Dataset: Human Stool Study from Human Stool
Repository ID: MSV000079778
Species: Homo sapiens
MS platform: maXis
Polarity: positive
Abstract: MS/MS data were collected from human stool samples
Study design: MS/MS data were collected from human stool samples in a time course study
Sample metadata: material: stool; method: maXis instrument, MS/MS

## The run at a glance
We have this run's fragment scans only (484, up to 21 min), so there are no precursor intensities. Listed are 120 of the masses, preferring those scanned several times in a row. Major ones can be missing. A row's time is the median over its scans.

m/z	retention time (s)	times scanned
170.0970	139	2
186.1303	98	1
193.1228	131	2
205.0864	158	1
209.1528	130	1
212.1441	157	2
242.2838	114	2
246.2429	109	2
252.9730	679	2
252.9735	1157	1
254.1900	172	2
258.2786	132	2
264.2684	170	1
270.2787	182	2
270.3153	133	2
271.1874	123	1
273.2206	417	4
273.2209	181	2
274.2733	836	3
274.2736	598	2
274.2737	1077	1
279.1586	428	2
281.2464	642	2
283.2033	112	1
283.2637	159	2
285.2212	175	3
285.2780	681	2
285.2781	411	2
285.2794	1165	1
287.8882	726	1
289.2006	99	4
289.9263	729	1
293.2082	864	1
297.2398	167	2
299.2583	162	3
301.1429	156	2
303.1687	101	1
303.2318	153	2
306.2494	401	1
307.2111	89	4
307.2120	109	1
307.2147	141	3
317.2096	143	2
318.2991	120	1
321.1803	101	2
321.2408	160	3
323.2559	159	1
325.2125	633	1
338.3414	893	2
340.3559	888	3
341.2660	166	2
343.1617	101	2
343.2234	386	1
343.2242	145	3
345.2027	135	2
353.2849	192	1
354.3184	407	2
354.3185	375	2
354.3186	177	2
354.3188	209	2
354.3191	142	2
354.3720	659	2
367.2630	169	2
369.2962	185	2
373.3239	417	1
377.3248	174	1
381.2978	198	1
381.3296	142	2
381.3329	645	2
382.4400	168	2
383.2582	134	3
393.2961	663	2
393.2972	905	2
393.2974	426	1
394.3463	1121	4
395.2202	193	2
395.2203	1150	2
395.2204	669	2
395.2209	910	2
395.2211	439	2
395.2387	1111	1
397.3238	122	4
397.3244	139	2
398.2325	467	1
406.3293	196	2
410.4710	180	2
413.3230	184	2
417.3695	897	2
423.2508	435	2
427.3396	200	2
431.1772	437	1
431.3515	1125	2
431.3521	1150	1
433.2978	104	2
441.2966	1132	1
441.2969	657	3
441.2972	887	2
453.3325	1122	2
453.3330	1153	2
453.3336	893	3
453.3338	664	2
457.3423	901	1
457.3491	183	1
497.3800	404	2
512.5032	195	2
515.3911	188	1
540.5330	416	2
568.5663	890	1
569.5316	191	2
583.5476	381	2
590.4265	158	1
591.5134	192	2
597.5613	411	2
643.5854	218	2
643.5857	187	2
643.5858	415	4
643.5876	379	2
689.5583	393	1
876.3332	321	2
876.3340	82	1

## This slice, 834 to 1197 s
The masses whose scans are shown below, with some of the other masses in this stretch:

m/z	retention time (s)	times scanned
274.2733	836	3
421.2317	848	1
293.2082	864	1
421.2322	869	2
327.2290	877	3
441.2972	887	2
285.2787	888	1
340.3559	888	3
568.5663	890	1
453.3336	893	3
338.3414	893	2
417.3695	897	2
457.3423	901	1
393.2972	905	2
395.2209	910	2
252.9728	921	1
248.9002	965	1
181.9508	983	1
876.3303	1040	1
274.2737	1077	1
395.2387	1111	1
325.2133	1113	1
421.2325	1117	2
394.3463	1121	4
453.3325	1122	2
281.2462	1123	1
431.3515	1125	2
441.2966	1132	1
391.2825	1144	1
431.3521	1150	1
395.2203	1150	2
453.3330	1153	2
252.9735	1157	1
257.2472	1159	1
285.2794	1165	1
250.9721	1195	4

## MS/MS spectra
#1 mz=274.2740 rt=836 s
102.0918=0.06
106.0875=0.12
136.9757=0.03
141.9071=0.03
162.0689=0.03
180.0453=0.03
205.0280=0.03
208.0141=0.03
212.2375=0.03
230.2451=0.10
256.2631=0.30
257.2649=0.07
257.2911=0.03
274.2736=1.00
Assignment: Best ion formula, uncertain: C16H36NO2+.
Ranked candidates:
  Palmitic acid, CCCCCCCCCCCCCCCC(=O)O as [M+NH4]+ 21%
  Lauryldiethanolamine, CCCCCCCCCCCCN(CCO)CCO as [M+H]+ 6%
  none of these 73%
Fragment ions:
  274.2736 = C16H36NO2+ (precursor)
  256.2631 = C16H34NO+
  212.2375 = C14H30N+
  106.0875 = C4H12NO2+
  102.0918 = C5H12NO+

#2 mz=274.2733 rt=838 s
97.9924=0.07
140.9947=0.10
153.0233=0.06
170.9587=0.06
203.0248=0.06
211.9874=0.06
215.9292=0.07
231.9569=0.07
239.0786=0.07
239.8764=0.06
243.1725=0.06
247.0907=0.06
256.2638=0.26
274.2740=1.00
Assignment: Best ion formula, uncertain: C16H36NO2+.

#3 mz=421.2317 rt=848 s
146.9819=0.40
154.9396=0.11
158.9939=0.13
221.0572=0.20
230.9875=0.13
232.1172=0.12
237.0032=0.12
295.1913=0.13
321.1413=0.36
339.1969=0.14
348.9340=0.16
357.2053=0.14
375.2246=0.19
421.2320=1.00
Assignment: Tentatively Tri(butoxyethyl)phosphate, CCCCOCCOP(=O)(OCCOCCCC)OCCOCCCC (C18H39O7P, [M+Na]+).

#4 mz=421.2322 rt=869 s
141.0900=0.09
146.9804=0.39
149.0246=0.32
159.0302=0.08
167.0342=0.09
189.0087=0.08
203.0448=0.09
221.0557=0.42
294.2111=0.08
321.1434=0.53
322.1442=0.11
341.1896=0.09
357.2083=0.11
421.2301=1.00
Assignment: Tri(butoxyethyl)phosphate, CCCCOCCOP(=O)(OCCOCCCC)OCCOCCCC or a close isomer (C18H39O7P, [M+Na]+). Class: Organic phosphoric acids and derivatives.
Ranked candidates for C18H39O7P [M+Na]+:
  Tri(butoxyethyl)phosphate, CCCCOCCOP(=O)(OCCOCCCC)OCCOCCCC 44%
  tris(6-hydroxyhexyl) phosphate, O=P(OCCCCCCO)(OCCCCCCO)OCCCCCCO 20%
  tris[2-(2-methylpropoxy)ethyl] phosphate, CC(C)COCCOP(=O)(OCCOCC(C)C)OCCOCC(C)C 15%
  none of these 21%
Fragment ions:
  421.2301 = C18H39NaO7P+ (precursor)
  321.1434 = C12H27NaO6P+
  146.9804 = C2H5NaO4P+

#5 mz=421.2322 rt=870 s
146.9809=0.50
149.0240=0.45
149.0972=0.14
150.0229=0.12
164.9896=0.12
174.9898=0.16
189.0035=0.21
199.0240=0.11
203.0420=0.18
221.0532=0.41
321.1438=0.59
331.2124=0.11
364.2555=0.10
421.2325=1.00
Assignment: [M+Na]+ of C18H39O7P, probably Tri(butoxyethyl)phosphate, CCCCOCCOP(=O)(OCCOCCCC)OCCOCCCC.

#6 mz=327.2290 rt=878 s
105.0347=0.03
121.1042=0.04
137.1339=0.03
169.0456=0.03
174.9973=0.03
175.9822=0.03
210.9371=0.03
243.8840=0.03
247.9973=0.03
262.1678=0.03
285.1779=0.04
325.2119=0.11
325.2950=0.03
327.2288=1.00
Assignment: Best ion formula, uncertain: C20H32NaO2+. Another ion of the same compound would help confirm this.

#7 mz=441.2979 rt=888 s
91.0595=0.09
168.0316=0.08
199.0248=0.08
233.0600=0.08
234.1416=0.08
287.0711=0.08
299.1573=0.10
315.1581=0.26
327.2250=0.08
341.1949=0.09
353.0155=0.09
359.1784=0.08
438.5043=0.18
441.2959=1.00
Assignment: [M+Na]+ of C26H42O4; a weak lead is Diisononyl phthalate, CC(C)CCCCCCOC(=O)c1ccccc1C(=O)OCCCCCCC(C)C or something close to it.

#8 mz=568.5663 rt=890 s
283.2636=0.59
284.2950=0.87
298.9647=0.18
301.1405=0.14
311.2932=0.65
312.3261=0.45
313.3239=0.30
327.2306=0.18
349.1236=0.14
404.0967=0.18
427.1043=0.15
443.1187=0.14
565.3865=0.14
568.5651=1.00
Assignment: Best ion formula, uncertain: C36H74NO3+. Much of the strong signal is not assigned to this ion.

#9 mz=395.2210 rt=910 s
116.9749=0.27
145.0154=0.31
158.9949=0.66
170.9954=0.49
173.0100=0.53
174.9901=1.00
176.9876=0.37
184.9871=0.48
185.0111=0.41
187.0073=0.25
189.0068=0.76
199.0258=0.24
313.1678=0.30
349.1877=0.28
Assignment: Reads as metal adduct ion. This scan alone may not settle the call.

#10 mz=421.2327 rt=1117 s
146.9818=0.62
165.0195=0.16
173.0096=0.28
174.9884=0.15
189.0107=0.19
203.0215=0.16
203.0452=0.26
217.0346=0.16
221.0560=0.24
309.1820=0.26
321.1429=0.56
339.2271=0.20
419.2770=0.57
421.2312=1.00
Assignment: Tentatively Tri(butoxyethyl)phosphate, CCCCOCCOP(=O)(OCCOCCCC)OCCOCCCC (C18H39O7P, [M+Na]+).

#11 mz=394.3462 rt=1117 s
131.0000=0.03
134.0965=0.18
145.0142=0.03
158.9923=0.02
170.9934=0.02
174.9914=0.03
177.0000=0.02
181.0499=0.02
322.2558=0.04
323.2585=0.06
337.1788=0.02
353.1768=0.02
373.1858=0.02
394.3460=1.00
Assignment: [M+H]+ of C28H43N; a weak lead is DODPA, CC(C)(C)CC(C)(C)c1ccc(Nc2ccc(C(C)(C)CC(C)(C)C)cc2)cc1 or something close to it.
Ranked candidates for C28H43N [M+H]+:
  DODPA, CC(C)(C)CC(C)(C)c1ccc(Nc2ccc(C(C)(C)CC(C)(C)C)cc2)cc1 31%
  none of these 69%
Fragment ions:
  394.3460 = C28H44N+ (precursor)
  322.2558 = C23H32N+
  134.0965 = C9H12N+

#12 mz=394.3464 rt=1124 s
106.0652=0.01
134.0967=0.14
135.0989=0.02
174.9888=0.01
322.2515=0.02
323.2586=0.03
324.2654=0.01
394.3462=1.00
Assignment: [M+H]+ of C28H43N, probably DODPA, CC(C)(C)CC(C)(C)c1ccc(Nc2ccc(C(C)(C)CC(C)(C)C)cc2)cc1. Class: Benzene and substituted derivatives.
Ranked candidates for C28H43N [M+H]+:
  DODPA, CC(C)(C)CC(C)(C)c1ccc(Nc2ccc(C(C)(C)CC(C)(C)C)cc2)cc1 71%
  CCCCCC(C)(C)c1ccc(Nc2ccc(C(C)(C)CCCCC)cc2)cc1 12%
  CCC(C)(C)C(C)(C)c1ccc(Nc2ccc(C(C)(C)C(C)(C)CC)cc2)cc1 4%
  none of these 13%
Fragment ions:
  394.3462 = C28H44N+ (precursor)
  324.2654 = C23H34N+ from *C(C)(C)c1ccc(Nc2ccc(C(C)(C)CC(C)(C)C)cc2)cc1
  322.2515 = C23H32N+ from *C(C)(C)c1ccc(Nc2ccc(C(C)(C)CC(C)(C)C)cc2)cc1
  134.0967 = C9H12N+
  106.0652 = C7H8N+

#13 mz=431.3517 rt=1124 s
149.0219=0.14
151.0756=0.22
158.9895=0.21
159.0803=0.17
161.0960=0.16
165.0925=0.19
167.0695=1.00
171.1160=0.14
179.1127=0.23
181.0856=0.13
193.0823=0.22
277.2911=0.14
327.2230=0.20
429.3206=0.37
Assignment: Best ion formula, uncertain: C28H47O3+. Much of the strong signal is not assigned to this ion.

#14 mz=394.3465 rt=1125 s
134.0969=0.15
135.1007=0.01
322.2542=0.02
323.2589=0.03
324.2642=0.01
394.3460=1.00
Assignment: [M+H]+ of C28H43N, probably DODPA, CC(C)(C)CC(C)(C)c1ccc(Nc2ccc(C(C)(C)CC(C)(C)C)cc2)cc1. Class: Benzene and substituted derivatives.
Ranked candidates for C28H43N [M+H]+:
  DODPA, CC(C)(C)CC(C)(C)c1ccc(Nc2ccc(C(C)(C)CC(C)(C)C)cc2)cc1 71%
  CCCCCC(C)(C)c1ccc(Nc2ccc(C(C)(C)CCCCC)cc2)cc1 12%
  CCC(C)(C)C(C)(C)c1ccc(Nc2ccc(C(C)(C)C(C)(C)CC)cc2)cc1 4%
  none of these 13%
Fragment ions:
  394.3460 = C28H44N+ (precursor)
  322.2542 = C23H32N+ from *C(C)(C)c1ccc(Nc2ccc(C(C)(C)CC(C)(C)C)cc2)cc1
  134.0969 = C9H12N+

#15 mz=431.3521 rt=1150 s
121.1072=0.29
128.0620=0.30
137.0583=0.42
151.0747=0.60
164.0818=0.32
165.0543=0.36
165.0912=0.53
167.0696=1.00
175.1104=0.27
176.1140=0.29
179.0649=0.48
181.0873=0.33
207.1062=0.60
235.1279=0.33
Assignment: Best ion formula, uncertain: C28H47O3+.

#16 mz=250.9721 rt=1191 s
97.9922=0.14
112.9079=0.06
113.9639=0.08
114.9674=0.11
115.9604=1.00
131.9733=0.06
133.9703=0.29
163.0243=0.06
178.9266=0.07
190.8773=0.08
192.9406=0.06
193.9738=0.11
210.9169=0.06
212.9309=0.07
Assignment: Tentative formulas, best first: C7H8ClN2O2S2+ 0.12.

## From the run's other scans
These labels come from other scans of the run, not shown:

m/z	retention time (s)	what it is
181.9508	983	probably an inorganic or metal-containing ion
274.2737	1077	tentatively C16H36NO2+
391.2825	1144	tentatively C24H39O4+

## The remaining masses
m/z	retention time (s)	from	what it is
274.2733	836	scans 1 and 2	tentatively C16H36NO2+
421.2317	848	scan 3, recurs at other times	tentatively Tri(butoxyethyl)phosphate, C18H39O7P [M+Na]+, usually a lab contaminant (perhaps background, or a peak's tail)
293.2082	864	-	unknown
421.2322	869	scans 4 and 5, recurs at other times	Tri(butoxyethyl)phosphate or an isomer, C18H39O7P [M+Na]+, usually a lab contaminant (perhaps background, or a peak's tail)
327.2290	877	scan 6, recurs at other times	tentatively C20H32NaO2+ (perhaps background, or a peak's tail)
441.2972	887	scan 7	tentatively Diisononyl phthalate or an isomer, C26H42O4 [M+Na]+, usually a lab contaminant
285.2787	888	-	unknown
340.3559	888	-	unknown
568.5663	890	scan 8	tentatively C36H74NO3+ (the spectrum may be mixed)
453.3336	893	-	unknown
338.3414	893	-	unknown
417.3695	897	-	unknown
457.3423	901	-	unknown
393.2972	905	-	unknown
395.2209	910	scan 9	probably a metal adduct ion
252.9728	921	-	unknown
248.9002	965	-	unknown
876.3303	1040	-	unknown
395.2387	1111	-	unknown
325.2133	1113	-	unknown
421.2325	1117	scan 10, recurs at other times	tentatively Tri(butoxyethyl)phosphate, C18H39O7P [M+Na]+, usually a lab contaminant (perhaps background, or a peak's tail)
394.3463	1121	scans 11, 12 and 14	likely DODPA, C28H43N [M+H]+, usually a lab contaminant
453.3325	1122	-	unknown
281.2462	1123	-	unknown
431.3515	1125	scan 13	tentatively C28H47O3+ (the spectrum may be mixed)
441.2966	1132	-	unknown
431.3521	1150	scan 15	tentatively C28H47O3+
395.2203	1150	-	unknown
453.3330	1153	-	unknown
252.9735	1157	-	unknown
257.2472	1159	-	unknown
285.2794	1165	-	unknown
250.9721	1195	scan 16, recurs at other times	unknown (perhaps background, or a peak's tail)